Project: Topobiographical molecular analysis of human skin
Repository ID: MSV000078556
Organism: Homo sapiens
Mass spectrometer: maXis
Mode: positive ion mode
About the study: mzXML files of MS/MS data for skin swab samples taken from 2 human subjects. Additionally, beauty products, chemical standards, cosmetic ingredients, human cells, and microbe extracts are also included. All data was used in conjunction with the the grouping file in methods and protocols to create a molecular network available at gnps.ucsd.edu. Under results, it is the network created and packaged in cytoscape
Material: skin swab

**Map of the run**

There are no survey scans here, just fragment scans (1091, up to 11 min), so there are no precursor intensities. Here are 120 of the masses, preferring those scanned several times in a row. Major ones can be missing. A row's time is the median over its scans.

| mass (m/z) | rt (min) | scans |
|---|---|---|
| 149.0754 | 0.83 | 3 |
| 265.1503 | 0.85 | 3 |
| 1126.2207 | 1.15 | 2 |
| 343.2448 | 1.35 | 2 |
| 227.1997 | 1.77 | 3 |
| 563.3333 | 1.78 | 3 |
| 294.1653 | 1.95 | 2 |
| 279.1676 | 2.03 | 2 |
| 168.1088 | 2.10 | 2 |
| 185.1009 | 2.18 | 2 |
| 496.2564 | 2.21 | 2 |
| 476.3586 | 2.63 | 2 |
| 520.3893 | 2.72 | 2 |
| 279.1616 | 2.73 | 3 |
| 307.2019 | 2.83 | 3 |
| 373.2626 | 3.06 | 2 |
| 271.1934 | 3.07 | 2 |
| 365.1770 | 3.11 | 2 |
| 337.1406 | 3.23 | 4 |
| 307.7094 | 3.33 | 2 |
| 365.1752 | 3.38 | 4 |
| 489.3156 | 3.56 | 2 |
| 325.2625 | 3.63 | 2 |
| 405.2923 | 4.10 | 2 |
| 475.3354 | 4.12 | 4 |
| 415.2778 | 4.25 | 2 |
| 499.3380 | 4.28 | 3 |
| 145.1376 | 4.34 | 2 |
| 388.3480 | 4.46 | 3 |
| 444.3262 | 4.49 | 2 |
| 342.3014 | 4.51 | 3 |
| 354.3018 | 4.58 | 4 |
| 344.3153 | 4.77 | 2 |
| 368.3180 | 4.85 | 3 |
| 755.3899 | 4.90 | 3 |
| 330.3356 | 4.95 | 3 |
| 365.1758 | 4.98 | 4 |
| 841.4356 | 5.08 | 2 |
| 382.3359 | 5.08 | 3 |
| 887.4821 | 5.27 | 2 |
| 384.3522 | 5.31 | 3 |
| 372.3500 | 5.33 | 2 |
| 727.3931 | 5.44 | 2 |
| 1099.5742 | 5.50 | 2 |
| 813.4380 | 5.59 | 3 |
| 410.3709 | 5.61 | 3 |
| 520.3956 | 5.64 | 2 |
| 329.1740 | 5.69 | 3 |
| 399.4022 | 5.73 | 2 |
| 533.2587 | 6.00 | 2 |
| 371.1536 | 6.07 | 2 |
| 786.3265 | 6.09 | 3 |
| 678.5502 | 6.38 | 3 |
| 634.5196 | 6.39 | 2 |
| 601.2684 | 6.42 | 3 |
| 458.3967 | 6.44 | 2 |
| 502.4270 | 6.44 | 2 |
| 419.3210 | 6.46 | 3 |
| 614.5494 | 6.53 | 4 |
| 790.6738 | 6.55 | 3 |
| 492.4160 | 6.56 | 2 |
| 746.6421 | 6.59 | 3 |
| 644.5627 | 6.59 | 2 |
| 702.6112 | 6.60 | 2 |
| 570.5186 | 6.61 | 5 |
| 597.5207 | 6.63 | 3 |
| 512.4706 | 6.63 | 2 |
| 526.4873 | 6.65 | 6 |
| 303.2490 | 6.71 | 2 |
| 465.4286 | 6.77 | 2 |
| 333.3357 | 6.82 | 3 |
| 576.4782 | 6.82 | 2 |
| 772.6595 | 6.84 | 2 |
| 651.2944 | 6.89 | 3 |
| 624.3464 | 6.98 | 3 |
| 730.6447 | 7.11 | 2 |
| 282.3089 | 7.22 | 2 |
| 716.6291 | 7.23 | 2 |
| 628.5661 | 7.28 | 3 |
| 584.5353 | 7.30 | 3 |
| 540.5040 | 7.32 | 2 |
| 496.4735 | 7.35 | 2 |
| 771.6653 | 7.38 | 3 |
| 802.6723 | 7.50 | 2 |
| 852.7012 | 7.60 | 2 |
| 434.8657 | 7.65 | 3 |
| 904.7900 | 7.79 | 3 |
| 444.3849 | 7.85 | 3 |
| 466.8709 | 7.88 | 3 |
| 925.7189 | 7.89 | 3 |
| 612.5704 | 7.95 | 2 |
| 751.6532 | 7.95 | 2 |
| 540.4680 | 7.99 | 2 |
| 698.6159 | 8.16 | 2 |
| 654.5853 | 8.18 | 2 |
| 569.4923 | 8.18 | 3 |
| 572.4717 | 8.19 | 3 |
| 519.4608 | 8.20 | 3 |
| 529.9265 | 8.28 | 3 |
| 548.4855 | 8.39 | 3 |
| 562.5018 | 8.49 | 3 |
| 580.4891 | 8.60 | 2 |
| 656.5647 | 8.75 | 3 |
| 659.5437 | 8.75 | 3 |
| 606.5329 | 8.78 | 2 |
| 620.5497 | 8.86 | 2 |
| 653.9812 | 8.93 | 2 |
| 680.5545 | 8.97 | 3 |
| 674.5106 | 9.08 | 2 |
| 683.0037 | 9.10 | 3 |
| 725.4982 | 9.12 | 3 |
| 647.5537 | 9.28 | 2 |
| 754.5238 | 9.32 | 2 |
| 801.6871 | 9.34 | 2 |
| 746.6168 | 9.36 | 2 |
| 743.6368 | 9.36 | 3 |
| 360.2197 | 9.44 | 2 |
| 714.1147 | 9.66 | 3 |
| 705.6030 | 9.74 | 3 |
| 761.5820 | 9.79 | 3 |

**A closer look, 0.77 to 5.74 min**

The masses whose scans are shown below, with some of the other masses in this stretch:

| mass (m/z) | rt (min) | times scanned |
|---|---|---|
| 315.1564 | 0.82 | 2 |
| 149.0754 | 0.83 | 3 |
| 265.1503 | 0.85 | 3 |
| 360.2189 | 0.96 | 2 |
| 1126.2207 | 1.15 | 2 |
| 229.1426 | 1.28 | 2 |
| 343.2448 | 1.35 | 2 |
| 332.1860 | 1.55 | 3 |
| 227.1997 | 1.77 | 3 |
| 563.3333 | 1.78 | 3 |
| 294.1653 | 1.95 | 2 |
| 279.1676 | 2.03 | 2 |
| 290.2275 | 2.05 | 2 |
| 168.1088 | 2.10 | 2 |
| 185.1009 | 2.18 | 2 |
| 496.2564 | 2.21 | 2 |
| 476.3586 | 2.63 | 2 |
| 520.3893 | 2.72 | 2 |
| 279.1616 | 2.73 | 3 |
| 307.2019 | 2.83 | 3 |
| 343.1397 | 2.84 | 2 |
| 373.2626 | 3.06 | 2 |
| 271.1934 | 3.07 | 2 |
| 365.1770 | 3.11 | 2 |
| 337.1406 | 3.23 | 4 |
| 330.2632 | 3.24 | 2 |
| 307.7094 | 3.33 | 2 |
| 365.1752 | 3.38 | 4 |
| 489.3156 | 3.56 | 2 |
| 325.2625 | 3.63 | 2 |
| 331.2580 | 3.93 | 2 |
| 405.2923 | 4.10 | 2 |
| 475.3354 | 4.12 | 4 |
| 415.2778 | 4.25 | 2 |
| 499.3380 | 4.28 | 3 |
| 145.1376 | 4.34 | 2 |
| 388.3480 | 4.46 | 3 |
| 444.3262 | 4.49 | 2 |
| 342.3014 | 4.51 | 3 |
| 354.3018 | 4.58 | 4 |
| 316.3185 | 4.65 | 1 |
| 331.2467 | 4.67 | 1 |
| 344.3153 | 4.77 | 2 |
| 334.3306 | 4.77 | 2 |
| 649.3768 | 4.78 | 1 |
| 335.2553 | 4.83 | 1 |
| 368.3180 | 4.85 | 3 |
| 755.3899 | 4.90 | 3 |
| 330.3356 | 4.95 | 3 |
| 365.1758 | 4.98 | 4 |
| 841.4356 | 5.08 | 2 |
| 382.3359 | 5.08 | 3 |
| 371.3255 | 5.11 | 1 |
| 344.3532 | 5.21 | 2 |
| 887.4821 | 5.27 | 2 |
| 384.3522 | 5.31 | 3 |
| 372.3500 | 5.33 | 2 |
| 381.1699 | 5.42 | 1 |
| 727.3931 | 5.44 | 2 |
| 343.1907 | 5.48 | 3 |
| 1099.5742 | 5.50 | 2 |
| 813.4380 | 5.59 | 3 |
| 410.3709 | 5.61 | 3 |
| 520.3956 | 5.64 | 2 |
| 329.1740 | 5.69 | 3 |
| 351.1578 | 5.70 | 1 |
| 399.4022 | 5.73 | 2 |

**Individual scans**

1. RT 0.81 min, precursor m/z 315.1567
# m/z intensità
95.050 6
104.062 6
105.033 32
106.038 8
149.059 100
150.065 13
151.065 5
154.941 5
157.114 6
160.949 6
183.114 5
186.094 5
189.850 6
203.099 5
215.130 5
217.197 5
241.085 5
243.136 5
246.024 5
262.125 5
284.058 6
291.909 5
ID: Best ion formula, uncertain: C17H24NaO4+.
Ranked candidates for C17H24O4 [M+Na]+: 2-octanoyloxyethyl benzoate, CCCCCCCC(=O)OCCOC(=O)c1ccccc1, p=0.19; 2-(2-ethylhexanoyloxy)ethyl benzoate, CCCCC(CC)C(=O)OCCOC(=O)c1ccccc1, p=0.05; something else, p=0.76
Annotated peaks: 95.050 C6H7O+; 105.033 C7H5O+; 149.059 C9H9O2+ (loss of C8H15NaO2); 241.085 C13H14NaO3+ (loss of C4H10O)

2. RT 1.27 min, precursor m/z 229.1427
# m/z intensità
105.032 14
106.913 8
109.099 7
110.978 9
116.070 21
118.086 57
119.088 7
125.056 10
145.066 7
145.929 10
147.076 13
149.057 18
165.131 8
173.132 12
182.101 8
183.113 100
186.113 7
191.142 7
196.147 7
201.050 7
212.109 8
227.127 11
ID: Best ion formula, uncertain: C12H21O4+. This spectrum alone may not be enough to confirm it. Some main peaks are unassigned, so the spectrum may be mixed.

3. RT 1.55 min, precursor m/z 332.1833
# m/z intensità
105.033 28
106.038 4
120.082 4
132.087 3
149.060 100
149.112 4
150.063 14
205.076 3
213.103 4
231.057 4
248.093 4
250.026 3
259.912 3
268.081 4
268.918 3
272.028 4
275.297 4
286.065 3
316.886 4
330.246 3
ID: Best ion formula, uncertain: C19H26NO4+. A better scan would help confirm this.
Annotated peaks: 105.033 C7H5O+; 149.060 C9H9O2+ (loss of C10H17NO2)

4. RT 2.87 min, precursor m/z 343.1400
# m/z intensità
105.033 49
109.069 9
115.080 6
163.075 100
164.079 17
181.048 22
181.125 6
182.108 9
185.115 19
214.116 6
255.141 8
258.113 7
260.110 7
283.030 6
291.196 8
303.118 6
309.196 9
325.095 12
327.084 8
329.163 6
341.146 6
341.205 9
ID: Best ion formula, uncertain: C17H19N4O4+. A better scan would help confirm this.
Annotated peaks: 105.033 C7H5O+; 163.075 C10H11O2+ (loss of C7H8N4O2); 258.113 C15H16NO3+ (loss of C2H3N3O)

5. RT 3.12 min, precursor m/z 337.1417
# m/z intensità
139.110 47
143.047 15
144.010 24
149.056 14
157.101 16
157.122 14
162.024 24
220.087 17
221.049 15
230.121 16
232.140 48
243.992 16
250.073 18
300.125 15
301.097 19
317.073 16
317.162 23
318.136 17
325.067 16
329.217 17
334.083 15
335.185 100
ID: Best ion formula, uncertain: C19H22NaO4+. Another ion of the same compound would help confirm this.

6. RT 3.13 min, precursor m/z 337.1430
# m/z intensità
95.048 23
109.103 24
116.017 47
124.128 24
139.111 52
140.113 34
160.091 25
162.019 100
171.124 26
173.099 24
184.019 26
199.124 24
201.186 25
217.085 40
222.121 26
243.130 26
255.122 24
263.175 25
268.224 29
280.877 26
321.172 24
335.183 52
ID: Best ion formula, uncertain: C19H22NaO4+. Another ion of the same compound would help confirm this.

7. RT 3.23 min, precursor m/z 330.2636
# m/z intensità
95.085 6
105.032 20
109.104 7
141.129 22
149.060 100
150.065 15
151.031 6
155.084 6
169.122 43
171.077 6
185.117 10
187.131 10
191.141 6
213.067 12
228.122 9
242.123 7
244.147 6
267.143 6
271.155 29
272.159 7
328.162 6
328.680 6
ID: Best ion formula, uncertain: C18H36NO4+.
Annotated peaks: 95.085 C7H11+; 105.032 C7H5O+; 149.060 C9H9O2+; 155.084 C12H11+; 169.122 C10H17O2+ (loss of C8H19NO2); 185.117 C10H17O3+ (loss of C8H19NO); 187.131 C10H19O3+ (loss of C8H17NO)

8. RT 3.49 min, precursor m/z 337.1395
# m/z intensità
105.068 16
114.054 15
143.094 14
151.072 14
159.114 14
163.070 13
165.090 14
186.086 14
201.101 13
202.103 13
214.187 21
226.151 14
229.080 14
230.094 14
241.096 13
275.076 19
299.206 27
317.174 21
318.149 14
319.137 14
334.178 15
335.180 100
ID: Best ion formula, uncertain: C19H22NaO4+. Another ion of the same compound would help confirm this.

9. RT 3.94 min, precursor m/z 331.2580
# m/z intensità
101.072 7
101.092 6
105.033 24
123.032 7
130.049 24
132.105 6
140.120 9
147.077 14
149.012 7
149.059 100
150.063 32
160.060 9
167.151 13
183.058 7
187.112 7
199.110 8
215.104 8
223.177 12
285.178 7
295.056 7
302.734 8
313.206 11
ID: Best ion formula, uncertain: C20H36NaO2+. Another ion of the same compound would help confirm this.

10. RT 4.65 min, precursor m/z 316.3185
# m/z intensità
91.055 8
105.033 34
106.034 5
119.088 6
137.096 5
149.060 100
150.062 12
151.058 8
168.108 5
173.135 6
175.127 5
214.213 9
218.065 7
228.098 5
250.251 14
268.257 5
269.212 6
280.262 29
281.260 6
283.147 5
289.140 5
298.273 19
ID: Best ion formula, uncertain: C19H42NO2+. A better scan would help confirm this.

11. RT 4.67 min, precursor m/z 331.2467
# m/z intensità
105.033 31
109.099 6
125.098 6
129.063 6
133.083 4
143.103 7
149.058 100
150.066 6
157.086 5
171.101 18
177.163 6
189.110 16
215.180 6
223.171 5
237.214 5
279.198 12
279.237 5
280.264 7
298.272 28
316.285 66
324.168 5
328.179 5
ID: [M+H]+ of C18H34O5; best candidate, uncertain: 9-(9-hydroxynonoxy)-9-oxononanoic acid, O=C(O)CCCCCCCC(=O)OCCCCCCCCCO. A better scan would help confirm this.
Ranked candidates for C18H34O5 [M+H]+: 9-(9-hydroxynonoxy)-9-oxononanoic acid, O=C(O)CCCCCCCC(=O)OCCCCCCCCCO, p=0.56; something else, p=0.44
Annotated peaks: 105.033 C7H5O+; 149.058 C9H9O2+; 157.086 C8H13O3+ (loss of C10H22O2); 171.101 C9H15O3+ (loss of C9H20O2); 177.163 C13H21+; 189.110 C9H17O4+ (loss of C9H18O); 215.180 C16H23+

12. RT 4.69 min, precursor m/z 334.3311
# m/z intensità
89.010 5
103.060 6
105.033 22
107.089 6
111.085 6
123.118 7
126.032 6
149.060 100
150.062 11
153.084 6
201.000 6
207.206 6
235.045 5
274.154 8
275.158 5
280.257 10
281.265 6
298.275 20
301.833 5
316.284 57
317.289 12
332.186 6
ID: Best ion formula, uncertain: C19H44NO3+. Another ion of the same compound would help confirm this.

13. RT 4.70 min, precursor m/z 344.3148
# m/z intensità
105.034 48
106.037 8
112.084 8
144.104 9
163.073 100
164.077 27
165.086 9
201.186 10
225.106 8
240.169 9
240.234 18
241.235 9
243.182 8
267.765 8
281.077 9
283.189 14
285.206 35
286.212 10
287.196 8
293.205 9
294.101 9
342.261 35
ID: Best ion formula, uncertain: C20H42NO3+. A better scan would help confirm this. Some main peaks are unassigned, so the spectrum may be mixed.

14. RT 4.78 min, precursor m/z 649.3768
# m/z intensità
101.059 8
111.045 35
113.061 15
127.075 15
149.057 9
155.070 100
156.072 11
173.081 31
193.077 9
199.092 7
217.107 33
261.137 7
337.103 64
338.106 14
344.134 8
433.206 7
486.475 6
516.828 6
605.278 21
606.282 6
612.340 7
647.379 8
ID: Best ion formula, uncertain: C30H58NaO13+. This spectrum alone may not be enough to confirm it.
Ranked candidates for C30H58O13 [M+Na]+: CCCCCCCCCC(=O)OCCOCCOCCOCCOCCOCCOCCOCCOCCOCC(=O)O, p=0.37; something else, p=0.63
Annotated peaks: 101.059 C5H9O2+; 111.045 C6H7O2+; 127.075 C7H11O2+; 149.057 C7H10NaO2+; 155.070 C8H11O3+; 173.081 C8H13O4+; 199.092 C8H16NaO4+; 217.107 C10H17O5+; 433.206 C18H34NaO10+

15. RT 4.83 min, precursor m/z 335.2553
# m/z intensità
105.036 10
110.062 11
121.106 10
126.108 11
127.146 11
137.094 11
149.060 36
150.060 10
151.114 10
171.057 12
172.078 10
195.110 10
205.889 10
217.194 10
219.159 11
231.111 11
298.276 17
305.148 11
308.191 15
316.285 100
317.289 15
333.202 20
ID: Best ion formula, uncertain: C19H36NaO3+. Another ion of the same compound would help confirm this.

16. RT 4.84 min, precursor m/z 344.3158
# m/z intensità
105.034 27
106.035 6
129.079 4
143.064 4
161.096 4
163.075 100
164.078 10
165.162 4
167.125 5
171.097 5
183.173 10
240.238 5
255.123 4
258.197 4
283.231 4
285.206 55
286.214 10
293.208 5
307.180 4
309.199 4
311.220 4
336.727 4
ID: Best ion formula, uncertain: C20H42NO3+. A better scan would help confirm this.

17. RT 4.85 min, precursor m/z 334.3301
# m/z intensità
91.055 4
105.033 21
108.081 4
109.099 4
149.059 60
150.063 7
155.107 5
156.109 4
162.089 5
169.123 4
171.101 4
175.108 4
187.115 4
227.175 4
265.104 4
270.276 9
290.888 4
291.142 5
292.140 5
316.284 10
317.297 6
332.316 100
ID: Best ion formula, uncertain: C19H44NO3+. Another ion of the same compound would help confirm this.

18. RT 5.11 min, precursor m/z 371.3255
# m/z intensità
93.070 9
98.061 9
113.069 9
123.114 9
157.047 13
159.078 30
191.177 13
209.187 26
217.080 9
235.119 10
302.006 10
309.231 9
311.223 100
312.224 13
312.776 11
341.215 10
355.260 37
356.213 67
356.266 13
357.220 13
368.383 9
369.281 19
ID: Best ion formula, uncertain: C21H43N2O3+. A better scan would help confirm this.

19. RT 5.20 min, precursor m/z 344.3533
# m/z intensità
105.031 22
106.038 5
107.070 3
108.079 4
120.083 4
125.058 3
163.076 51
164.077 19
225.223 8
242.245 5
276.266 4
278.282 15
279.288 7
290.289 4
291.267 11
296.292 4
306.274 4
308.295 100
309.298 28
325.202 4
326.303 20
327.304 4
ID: Best ion formula, uncertain: C21H46NO2+. A better scan would help confirm this. Some main peaks are unassigned, so the spectrum may be mixed.

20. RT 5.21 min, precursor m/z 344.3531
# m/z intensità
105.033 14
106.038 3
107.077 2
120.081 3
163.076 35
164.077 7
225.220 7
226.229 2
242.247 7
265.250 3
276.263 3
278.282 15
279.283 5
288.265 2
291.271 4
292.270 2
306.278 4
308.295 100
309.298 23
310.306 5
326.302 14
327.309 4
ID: Best ion formula, uncertain: C21H46NO2+. A better scan would help confirm this. Some main peaks are unassigned, so the spectrum may be mixed.

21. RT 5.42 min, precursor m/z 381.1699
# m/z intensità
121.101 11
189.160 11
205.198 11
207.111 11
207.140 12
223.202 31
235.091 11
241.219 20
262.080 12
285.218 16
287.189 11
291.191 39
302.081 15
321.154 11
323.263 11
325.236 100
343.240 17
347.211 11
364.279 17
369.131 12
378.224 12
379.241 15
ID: Best ion formula, uncertain: C21H26NaO5+. Another ion of the same compound would help confirm this.

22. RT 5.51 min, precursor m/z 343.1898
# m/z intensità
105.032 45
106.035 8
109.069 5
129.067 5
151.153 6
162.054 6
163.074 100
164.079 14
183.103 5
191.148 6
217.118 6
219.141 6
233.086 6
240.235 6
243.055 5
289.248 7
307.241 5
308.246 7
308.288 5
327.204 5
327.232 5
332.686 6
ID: Best ion formula, uncertain: C21H27O4+. A better scan would help confirm this.
Annotated peaks: 105.032 C7H5O+; 129.067 C10H9+; 163.074 C10H11O2+ (loss of C11H16O2)

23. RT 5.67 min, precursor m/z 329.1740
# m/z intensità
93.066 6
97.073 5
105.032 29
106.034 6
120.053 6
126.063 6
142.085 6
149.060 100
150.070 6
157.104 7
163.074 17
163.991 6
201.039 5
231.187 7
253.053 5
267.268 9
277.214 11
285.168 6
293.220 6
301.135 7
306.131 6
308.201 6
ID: Best ion formula, uncertain: C20H25O4+.
Annotated peaks: 105.032 C7H5O+; 149.060 C9H9O2+ (loss of C11H16O2); 163.074 C10H11O2+ (loss of C10H14O2)

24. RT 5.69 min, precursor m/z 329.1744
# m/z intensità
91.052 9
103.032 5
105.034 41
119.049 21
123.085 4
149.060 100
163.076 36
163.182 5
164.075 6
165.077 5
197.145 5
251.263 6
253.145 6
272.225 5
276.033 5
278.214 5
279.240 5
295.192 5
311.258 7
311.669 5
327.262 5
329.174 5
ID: Best ion formula, uncertain: C20H25O4+. A better scan would help confirm this.
Annotated peaks: 91.052 C7H7+; 105.034 C7H5O+; 119.049 C8H7O+; 149.060 C9H9O2+ (loss of C11H16O2); 163.076 C10H11O2+ (loss of C10H14O2); 253.145 C14H21O4+ (loss of C6H4); 329.174 C20H25O4+ precursor

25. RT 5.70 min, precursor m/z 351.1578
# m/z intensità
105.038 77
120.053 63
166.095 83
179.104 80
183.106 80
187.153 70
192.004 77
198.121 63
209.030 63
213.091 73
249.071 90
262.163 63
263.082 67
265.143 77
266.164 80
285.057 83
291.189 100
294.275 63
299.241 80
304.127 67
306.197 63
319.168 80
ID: Best ion formula, uncertain: C20H24NaO4+. Another ion of the same compound would help confirm this.

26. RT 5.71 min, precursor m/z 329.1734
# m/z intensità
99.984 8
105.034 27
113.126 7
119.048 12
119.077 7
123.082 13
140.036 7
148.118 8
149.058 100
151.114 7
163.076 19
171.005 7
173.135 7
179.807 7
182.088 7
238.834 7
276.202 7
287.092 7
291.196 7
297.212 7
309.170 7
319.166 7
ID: Best ion formula, uncertain: C20H25O4+.
Annotated peaks: 105.034 C7H5O+; 119.048 C8H7O+; 149.058 C9H9O2+ (loss of C11H16O2); 163.076 C10H11O2+ (loss of C10H14O2)

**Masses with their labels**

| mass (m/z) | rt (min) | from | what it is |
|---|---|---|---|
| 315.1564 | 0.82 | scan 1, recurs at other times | tentatively C17H24NaO4+ (perhaps background, or a peak's tail) |
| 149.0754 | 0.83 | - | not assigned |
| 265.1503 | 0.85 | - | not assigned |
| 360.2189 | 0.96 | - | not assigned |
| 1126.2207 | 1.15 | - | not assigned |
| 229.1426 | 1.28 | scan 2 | tentatively C12H21O4+ (the spectrum may be mixed) |
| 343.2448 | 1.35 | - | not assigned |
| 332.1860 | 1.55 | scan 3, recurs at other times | tentatively C19H26NO4+ (perhaps background, or a peak's tail) |
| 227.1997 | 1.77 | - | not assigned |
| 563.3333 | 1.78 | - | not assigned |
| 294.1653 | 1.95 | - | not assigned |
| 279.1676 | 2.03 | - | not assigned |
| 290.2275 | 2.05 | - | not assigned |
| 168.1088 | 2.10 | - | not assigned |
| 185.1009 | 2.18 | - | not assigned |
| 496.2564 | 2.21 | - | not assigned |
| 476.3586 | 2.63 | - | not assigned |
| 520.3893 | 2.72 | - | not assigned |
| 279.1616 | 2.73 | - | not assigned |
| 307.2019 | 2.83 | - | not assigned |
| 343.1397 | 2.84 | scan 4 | tentatively C17H19N4O4+ |
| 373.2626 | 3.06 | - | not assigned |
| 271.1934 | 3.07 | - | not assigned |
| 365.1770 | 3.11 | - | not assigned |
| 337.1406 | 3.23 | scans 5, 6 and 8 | tentatively C19H22NaO4+ |
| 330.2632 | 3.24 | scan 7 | tentatively C18H36NO4+ |
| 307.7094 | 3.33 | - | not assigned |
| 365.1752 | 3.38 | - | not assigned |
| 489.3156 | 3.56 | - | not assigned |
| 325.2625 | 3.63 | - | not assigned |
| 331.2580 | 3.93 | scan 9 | tentatively C20H36NaO2+ |
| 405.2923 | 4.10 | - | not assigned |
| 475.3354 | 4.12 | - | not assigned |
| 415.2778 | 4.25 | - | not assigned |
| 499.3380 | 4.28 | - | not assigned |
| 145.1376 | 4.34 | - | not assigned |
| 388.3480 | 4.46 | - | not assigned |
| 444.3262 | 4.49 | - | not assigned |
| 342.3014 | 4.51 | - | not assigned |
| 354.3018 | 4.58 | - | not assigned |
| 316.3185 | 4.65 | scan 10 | tentatively C19H42NO2+ |
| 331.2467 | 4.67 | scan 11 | tentatively 9-(9-hydroxynonoxy)-9-oxononanoic acid, C18H34O5 [M+H]+ |
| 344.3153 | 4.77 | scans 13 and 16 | tentatively C20H42NO3+ (the spectrum may be mixed) |
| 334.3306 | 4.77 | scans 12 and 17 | tentatively C19H44NO3+ |
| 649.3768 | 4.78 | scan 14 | tentatively C30H58NaO13+ |
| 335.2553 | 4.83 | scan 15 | tentatively C19H36NaO3+ |
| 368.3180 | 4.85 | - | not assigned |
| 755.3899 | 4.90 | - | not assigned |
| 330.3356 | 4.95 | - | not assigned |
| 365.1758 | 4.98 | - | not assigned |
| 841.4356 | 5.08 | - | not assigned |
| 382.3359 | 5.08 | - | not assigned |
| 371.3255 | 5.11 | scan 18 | tentatively C21H43N2O3+ |
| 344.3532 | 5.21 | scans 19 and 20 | tentatively C21H46NO2+ (the spectrum may be mixed) |
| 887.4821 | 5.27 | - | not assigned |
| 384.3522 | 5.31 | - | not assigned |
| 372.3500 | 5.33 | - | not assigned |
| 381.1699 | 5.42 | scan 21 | tentatively C21H26NaO5+ |
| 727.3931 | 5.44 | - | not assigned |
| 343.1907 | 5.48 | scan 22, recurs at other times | tentatively C21H27O4+ (perhaps background, or a peak's tail) |
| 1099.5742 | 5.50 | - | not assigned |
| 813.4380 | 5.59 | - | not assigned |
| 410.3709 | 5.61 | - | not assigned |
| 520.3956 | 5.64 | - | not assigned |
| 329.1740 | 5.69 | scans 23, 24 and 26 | tentatively C20H25O4+ |
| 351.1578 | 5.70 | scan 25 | tentatively C20H24NaO4+ |
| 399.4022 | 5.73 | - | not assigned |